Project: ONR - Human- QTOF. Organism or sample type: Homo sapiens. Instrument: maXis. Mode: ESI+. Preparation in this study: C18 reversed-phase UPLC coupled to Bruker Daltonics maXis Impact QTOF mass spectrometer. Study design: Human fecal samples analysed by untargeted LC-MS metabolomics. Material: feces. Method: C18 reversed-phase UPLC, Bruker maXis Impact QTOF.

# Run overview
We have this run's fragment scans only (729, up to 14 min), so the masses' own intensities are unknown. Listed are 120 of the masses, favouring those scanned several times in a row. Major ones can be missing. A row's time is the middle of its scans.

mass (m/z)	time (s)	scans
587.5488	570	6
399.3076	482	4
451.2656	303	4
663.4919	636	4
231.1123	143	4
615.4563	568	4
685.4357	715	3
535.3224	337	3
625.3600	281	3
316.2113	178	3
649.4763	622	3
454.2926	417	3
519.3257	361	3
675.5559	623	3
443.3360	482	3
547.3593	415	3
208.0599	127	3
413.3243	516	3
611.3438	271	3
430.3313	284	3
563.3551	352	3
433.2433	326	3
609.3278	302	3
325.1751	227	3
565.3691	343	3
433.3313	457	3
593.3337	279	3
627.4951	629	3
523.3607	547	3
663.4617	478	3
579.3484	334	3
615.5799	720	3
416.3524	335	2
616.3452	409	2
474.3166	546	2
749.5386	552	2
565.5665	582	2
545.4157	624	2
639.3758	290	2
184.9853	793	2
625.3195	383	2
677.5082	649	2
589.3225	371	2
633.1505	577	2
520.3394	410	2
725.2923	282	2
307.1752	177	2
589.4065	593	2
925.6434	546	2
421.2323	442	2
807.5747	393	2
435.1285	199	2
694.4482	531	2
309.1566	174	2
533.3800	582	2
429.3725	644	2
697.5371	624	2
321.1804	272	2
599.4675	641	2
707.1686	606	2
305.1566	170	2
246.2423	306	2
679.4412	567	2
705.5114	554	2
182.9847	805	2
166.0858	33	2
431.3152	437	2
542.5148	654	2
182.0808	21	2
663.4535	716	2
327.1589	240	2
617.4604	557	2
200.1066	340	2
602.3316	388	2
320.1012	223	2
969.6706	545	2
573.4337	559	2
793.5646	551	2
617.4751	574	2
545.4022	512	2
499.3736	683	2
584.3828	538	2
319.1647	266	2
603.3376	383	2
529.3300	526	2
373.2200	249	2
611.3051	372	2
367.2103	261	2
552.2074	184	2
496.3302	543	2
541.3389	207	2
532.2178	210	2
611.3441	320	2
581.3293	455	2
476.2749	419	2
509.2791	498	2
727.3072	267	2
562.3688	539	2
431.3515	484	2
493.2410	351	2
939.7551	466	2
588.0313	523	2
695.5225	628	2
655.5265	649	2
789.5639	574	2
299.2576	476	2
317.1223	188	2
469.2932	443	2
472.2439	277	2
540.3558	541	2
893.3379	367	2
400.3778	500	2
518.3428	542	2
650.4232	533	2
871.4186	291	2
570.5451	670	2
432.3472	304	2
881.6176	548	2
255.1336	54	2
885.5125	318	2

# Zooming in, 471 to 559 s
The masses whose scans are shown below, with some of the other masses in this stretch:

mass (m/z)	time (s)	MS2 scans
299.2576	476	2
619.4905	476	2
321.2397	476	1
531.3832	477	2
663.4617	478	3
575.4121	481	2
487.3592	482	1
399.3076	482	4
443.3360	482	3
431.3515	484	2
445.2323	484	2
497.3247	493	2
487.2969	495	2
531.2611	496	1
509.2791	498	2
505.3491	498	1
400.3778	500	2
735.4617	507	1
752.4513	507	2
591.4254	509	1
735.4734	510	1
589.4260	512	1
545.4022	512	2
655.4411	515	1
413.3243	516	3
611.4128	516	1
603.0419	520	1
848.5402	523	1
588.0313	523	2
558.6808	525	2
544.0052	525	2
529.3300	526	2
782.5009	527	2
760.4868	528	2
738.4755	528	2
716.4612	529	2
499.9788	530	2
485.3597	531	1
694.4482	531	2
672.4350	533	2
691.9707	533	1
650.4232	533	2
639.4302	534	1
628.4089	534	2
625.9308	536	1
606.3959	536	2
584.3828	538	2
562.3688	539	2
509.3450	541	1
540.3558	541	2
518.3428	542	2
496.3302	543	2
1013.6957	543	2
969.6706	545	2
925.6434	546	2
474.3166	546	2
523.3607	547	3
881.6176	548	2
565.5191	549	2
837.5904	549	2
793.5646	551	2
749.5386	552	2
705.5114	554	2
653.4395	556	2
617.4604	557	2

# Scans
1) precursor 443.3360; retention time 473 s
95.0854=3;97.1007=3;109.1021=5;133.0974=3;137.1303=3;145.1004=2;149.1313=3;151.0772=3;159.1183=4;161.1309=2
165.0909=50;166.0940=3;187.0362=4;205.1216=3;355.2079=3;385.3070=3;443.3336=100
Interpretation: Small ions: 97.1007 C7H13+, 95.0854 C7H11+.

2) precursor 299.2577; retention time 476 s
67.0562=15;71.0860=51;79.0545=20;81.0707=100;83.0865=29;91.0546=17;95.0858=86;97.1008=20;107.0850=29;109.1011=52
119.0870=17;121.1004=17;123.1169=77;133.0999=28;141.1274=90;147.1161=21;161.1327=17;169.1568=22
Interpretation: [M+H]+ of C18H34O3; best candidate, uncertain: 10-Oxooctadecanoic acid, CCCCCCCCC(=O)CCCCCCCCC(=O)O. Estimated probability 0.65. Likely class: Fatty Acyls.
Peak assignments:
161.1327 = C12H17+
147.1161 = C11H15+
141.1274 = C9H17O+
123.1169 = C9H15+
121.1004 = C9H13+
109.1011 = C8H13+
107.0850 = C8H11+
97.1008 = C7H13+
95.0858 = C7H11+
91.0546 = C7H7+
81.0707 = C6H9+
79.0545 = C6H7+
71.0860 = C5H11+
Ranked candidates for C18H34O3 [M+H]+:
10-Oxooctadecanoic acid, CCCCCCCCC(=O)CCCCCCCCC(=O)O: 65%
none of these: 35%

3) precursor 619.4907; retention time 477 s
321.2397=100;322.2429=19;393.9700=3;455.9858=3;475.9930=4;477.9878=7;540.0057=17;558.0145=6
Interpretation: Comes out with scan 2, and together they fit one molecule, C18H34O3, as [M+H]+ there and [2M+Na]+ here. The ion is then C36H68NaO6+.
Peak assignments:
321.2397 = C18H34NaO3+

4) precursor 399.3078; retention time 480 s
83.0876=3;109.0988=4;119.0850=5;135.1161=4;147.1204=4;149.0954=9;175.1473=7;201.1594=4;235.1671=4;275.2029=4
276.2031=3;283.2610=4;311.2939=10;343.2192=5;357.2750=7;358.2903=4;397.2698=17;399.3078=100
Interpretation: Small ions: 135.1161 C10H15+, 119.0850 C9H11+.

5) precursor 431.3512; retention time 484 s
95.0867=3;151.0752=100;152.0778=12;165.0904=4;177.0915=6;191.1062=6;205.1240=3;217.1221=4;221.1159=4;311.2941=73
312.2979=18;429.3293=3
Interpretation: Ion formula C28H47O3+; adduct and structure open. This scan alone may not settle the call. Estimated probability 0.98.
Peak assignments:
311.2941 = C20H39O2+
221.1159 = C13H17O3+
191.1062 = C12H15O2+
177.0915 = C11H13O2+
165.0904 = C10H13O2+
151.0752 = C9H11O2+

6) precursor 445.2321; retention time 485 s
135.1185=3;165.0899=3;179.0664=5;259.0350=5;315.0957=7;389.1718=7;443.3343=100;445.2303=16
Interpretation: Ion formula C20H39NaO7P+; adduct and structure open. This ion alone may not settle the call. Some main peaks are unassigned, so the spectrum may be mixed.

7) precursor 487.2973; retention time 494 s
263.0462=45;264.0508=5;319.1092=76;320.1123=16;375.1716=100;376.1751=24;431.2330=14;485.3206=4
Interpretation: [M+H]+ of C29H43O4P; best candidate, uncertain: CC(C)(C)c1cc2c(c(C(C)(C)C)c1)OP(=O)(O)Oc1c(cc(C(C)(C)C)cc1C(C)(C)C)C2. Estimated probability 0.53. Likely class: Organic phosphoric acids and derivatives.
Peak assignments:
431.2330 = C25H36O4P+ (C4H8 lost)
375.1716 = C21H28O4P+
319.1092 = C17H20O4P+
263.0462 = C13H12O4P+
Ranked candidates for C29H43O4P [M+H]+:
CC(C)(C)c1cc2c(c(C(C)(C)C)c1)OP(=O)(O)Oc1c(cc(C(C)(C)C)cc1C(C)(C)C)C2: 53%
CC(C)(C)c1ccc2c(C(C)(C)C)c1Cc1c(C(C)(C)C)ccc(c1C(C)(C)C)OP(=O)(O)O2: 4%
COP1(=O)Oc2c(cc(C(C)(C)C)cc2C(C)(C)C)-c2cc(C(C)(C)C)cc(C(C)(C)C)c2O1: 4%
CC(C)(C)c1cc2c(c(C(C)(C)C)c1)Cc1c(cc(C(C)(C)C)cc1C(C)(C)C)OP(=O)(O)O2: 4%
none of these: 35%

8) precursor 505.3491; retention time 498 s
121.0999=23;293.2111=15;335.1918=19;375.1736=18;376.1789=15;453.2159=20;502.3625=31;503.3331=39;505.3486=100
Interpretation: Tentative composition C28H50NaO6+.

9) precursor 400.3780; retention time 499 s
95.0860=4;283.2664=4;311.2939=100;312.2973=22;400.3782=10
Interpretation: Tentative composition C24H50NO3+. Estimated probability 0.86.
Peak assignments:
400.3782 = C24H50NO3+ (precursor)
311.2939 = C20H39O2+ (C4H11NO lost)
Ranked candidates for C24H50NO3 [M]+:
2-hydroxyethyl-dimethyl-(2-octadecanoyloxyethyl)azanium, CCCCCCCCCCCCCCCCCC(=O)OCC[N+](C)(C)CCO: 45%
none of these: 55%

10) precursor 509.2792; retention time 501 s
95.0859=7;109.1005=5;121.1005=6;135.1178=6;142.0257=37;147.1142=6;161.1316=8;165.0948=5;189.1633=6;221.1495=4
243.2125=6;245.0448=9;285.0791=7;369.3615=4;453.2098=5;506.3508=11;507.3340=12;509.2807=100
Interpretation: Appears at about the same time as scan 7, and together they fit one molecule, C29H43O4P, as [M+H]+ there and [M+Na]+ here. The ion is then C29H43NaO4P+.

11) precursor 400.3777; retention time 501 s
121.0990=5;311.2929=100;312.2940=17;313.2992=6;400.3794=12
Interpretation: [M]+ of C24H50NO3; a weak lead is 2-hydroxyethyl-dimethyl-(2-octadecanoyloxyethyl)azanium, CCCCCCCCCCCCCCCCCC(=O)OCC[N+](C)(C)CCO or something close to it. Estimated probability 0.59.
Peak assignments:
400.3794 = C24H50NO3+ (precursor)
311.2929 = C20H39O2+ (C4H11NO lost)

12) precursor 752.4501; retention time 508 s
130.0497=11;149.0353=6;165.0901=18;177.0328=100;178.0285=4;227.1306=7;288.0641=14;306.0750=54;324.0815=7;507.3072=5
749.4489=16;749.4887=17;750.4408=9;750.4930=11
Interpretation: Small ions: 130.0497 C5H8NO3+. Candidate ion formulas, none certain: C40H67NO10P+, score 0.40; C47H62NO7+, score 0.25.

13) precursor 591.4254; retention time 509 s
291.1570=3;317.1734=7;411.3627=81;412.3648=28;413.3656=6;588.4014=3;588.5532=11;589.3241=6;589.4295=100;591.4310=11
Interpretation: Tentative composition C35H59O7+.

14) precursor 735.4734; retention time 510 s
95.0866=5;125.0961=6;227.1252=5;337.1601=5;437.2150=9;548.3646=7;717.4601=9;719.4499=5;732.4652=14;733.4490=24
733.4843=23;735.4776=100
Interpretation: Losses from the precursor: H2O to 717.4601. Small ions: 125.0961 C8H13O+.

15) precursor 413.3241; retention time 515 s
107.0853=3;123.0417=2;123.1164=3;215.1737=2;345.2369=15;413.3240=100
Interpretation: Small ions: 123.1164 C9H15+, 107.0853 C8H11+.

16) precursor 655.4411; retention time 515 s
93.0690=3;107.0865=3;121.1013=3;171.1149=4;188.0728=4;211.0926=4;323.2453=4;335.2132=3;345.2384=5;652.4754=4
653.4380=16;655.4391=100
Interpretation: Small ions: 121.1013 C9H13+, 93.0690 C7H9+.

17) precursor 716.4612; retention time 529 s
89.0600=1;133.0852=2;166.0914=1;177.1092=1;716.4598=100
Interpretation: [M+NH4]+ of C34H66O12S; probably CCCCCCCCC=CCCCCCCCCOCCOCCOCCOCCOCCOCCOCCOC(=O)CS(=O)(=O)O or a near isomer. This scan alone may not settle the call. Estimated probability 0.71.
Peak assignments:
716.4598 = C34H70NO12S+ (precursor)
133.0852 = C6H13O3+
89.0600 = C4H9O2+

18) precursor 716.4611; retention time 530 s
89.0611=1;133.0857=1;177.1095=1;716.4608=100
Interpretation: Tentative composition C34H70NO12S+. This scan alone may not settle the call.

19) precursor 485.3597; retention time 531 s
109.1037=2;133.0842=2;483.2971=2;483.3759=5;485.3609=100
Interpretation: Ion formula C29H50NaO4+; adduct and structure open. This ion alone may not settle the call.

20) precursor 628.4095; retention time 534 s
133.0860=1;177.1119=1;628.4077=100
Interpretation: [M+NH4]+ of C30H58O10S; a weak lead is CCCCCCCCC=CCCCCCCCCOCCOCCOCCOCCOCCOC(=O)CS(=O)(=O)O or something close to it. This scan alone may not settle the call. Estimated probability 0.60.
Peak assignments:
628.4077 = C30H62NO10S+ (precursor)
177.1119 = C8H17O4+
133.0860 = C6H13O3+

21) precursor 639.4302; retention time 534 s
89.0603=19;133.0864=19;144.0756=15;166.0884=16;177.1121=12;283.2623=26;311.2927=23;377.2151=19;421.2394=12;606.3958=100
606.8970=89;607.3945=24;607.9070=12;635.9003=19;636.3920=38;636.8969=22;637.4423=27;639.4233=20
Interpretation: Small ions: 133.0864 C6H13O3+, 89.0603 C4H9O2+.

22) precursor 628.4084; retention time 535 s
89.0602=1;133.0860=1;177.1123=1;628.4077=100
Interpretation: [M+NH4]+ of C30H58O10S; a weak lead is CCCCCCCCC=CCCCCCCCCOCCOCCOCCOCCOCCOC(=O)CS(=O)(=O)O or something close to it. This scan alone may not settle the call. Estimated probability 0.60.
Peak assignments:
628.4077 = C30H62NO10S+ (precursor)
177.1123 = C8H17O4+
133.0860 = C6H13O3+
89.0602 = C4H9O2+

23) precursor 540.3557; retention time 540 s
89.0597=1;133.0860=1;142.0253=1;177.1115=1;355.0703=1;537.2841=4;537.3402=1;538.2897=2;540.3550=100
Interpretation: Small ions: 133.0860 C6H13O3+, 89.0597 C4H9O2+.

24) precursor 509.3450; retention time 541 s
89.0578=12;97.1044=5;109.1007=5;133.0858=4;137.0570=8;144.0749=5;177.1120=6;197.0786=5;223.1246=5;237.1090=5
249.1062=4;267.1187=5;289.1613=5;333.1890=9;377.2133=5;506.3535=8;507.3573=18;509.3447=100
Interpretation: Small ions: 133.0858 C6H13O3+, 109.1007 C8H13+.

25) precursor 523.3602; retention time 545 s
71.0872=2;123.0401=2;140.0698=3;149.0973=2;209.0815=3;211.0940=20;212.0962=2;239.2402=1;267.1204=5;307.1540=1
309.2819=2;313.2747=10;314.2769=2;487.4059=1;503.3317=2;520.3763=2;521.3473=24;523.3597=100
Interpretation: Tentative composition C28H52NaO7+. This scan alone may not settle the call. Estimated probability 0.81.
Peak assignments:
523.3597 = C28H52NaO7+ (precursor)
313.2747 = C19H37O3+
267.1204 = C12H20NaO5+
211.0940 = C9H16NaO4+
209.0815 = C11H13O4+

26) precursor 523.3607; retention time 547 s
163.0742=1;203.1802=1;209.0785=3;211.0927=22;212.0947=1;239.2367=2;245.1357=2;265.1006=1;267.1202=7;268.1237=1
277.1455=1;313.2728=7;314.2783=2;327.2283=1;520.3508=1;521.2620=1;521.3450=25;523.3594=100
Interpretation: Ion formula C28H52NaO7+; adduct and structure open. Estimated probability 1.00.
Peak assignments:
523.3594 = C28H52NaO7+ (precursor)
313.2728 = C19H37O3+
267.1202 = C12H20NaO5+
245.1357 = C10H22NaO5+
239.2367 = C16H31O+
211.0927 = C9H16NaO4+
209.0785 = C9H14NaO4+
203.1802 = C15H23+
163.0742 = C10H11O2+

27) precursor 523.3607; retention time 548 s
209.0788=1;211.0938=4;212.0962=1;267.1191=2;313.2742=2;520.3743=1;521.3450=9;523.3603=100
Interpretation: Ion formula C28H52NaO7+; adduct and structure open.

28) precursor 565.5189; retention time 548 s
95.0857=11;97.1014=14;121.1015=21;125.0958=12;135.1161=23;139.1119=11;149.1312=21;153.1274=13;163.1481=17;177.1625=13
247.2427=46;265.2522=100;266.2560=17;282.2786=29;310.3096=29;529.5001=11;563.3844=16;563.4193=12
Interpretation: Tentative composition C36H69O4+. Estimated probability 0.79. Likely class: Fatty Acyls.
Peak assignments:
265.2522 = C18H33O+
247.2427 = C18H31+
163.1481 = C12H19+
153.1274 = C10H17O+
139.1119 = C9H15O+
135.1161 = C10H15+
125.0958 = C8H13O+
121.1015 = C9H13+
97.1014 = C7H13+
95.0857 = C7H11+

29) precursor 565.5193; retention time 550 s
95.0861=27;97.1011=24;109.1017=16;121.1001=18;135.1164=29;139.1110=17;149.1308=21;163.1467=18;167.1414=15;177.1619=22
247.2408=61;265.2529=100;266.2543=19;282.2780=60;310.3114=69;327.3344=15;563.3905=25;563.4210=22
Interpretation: Tentative composition C36H69O4+.

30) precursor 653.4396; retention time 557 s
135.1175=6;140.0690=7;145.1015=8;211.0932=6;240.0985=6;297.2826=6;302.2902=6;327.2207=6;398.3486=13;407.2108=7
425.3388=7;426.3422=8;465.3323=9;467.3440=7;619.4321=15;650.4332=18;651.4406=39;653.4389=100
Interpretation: Small ions: 145.1015 C11H13+, 135.1175 C10H15+.

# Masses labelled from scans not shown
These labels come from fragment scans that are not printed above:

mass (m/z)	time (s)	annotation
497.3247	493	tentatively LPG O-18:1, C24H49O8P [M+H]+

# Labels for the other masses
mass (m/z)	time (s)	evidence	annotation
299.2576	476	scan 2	tentatively 10-Oxooctadecanoic acid, C18H34O3 [M+H]+
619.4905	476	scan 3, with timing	probably [2M+Na]+ of the molecule that gives 299.2576 (tentatively 10-Oxooctadecanoic acid)
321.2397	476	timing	probably [M+Na]+ of the molecule that gives 299.2576 (tentatively 10-Oxooctadecanoic acid)
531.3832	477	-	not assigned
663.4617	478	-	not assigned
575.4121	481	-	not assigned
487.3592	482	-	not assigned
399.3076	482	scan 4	not assigned
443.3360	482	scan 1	not assigned
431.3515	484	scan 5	probably C28H47O3+
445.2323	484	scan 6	probably C20H39NaO7P+ (the spectrum may be mixed)
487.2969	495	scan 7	tentatively CC(C)(C)c1cc2c(c(C(C)(C)C)c1)OP(=O)(O)Oc1c(cc(C(C)(C)C)cc1C(C)(C)C)C2, C29H43O4P [M+H]+, usually a lab contaminant
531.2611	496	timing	probably [M+2Na-H]+ of the molecule that gives 487.2969 (C29H43O4P), usually a lab contaminant
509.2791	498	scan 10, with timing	probably [M+Na]+ of the molecule that gives 487.2969 (C29H43O4P), usually a lab contaminant
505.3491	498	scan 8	tentatively C28H50NaO6+
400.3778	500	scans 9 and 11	tentatively 2-hydroxyethyl-dimethyl-(2-octadecanoyloxyethyl)azanium or an isomer, C24H50NO3 [M]+, usually a lab contaminant
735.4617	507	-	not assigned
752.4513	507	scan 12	not assigned
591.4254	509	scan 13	tentatively C35H59O7+
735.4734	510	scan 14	not assigned
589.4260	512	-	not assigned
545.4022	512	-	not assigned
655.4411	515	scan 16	not assigned
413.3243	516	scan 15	not assigned
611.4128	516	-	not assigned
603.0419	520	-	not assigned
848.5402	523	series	probably an ethoxylated polymer, one of a series with steps of C2H4O
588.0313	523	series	probably an ethoxylated polymer, one of a series with steps of C2H4O
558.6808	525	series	probably an ethoxylated polymer, one of a series with steps of C2H4O
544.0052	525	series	probably an ethoxylated polymer, one of a series with steps of C2H4O
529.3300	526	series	probably an ethoxylated polymer, one of a series with steps of C2H4O
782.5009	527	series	probably an ethoxylated polymer, one of a series with steps of C2H4O
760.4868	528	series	probably an ethoxylated polymer, one of a series with steps of C2H4O
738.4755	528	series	probably an ethoxylated polymer, one of a series with steps of C2H4O
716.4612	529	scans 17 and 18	likely CCCCCCCCC=CCCCCCCCCOCCOCCOCCOCCOCCOCCOCCOC(=O)CS(=O)(=O)O or an isomer, C34H66O12S [M+NH4]+, usually a lab contaminant
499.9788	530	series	probably an ethoxylated polymer, one of a series with steps of C2H4O
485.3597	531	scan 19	probably C29H50NaO4+
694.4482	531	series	probably an ethoxylated polymer, one of a series with steps of C2H4O
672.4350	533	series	probably an ethoxylated polymer, one of a series with steps of C2H4O
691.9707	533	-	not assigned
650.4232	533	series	probably an ethoxylated polymer, one of a series with steps of C2H4O
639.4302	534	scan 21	not assigned
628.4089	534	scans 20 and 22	tentatively CCCCCCCCC=CCCCCCCCCOCCOCCOCCOCCOCCOC(=O)CS(=O)(=O)O or an isomer, C30H58O10S [M+NH4]+, usually a lab contaminant
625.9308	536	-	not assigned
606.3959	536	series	probably an ethoxylated polymer, one of a series with steps of C2H4O
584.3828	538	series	probably an ethoxylated polymer, one of a series with steps of C2H4O
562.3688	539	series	probably an ethoxylated polymer, one of a series with steps of C2H4O
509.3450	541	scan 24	not assigned
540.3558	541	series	probably an ethoxylated polymer, one of a series with steps of C2H4O
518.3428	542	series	probably an ethoxylated polymer, one of a series with steps of C2H4O
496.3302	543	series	probably an ethoxylated polymer, one of a series with steps of C2H4O
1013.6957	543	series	probably an ethoxylated polymer, one of a series with steps of C2H4O
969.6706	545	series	probably an ethoxylated polymer, one of a series with steps of C2H4O
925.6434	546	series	probably an ethoxylated polymer, one of a series with steps of C2H4O
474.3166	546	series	probably an ethoxylated polymer, one of a series with steps of C2H4O
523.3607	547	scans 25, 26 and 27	tentatively C28H52NaO7+
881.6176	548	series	probably an ethoxylated polymer, one of a series with steps of C2H4O
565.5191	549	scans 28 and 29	tentatively C36H69O4+
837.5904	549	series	probably an ethoxylated polymer, one of a series with steps of C2H4O
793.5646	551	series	probably an ethoxylated polymer, one of a series with steps of C2H4O
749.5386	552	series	probably an ethoxylated polymer, one of a series with steps of C2H4O
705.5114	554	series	probably an ethoxylated polymer, one of a series with steps of C2H4O
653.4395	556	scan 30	not assigned
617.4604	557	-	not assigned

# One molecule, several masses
- At 476 s, 3 masses probably come from one molecule, tentatively 10-Oxooctadecanoic acid (C18H34O3): 299.2576 [M+H]+, 321.2397 [M+Na]+ and 619.4905 [2M+Na]+.
- At 495 s, 3 masses probably come from one molecule, tentatively CC(C)(C)c1cc2c(c(C(C)(C)C)c1)OP(=O)(O)Oc1c(cc(C(C)(C)C)cc1C(C)(C)C)C2 (C29H43O4P), usually a lab contaminant: 487.2969 [M+H]+, 509.2791 [M+Na]+ and 531.2611 [M+2Na-H]+.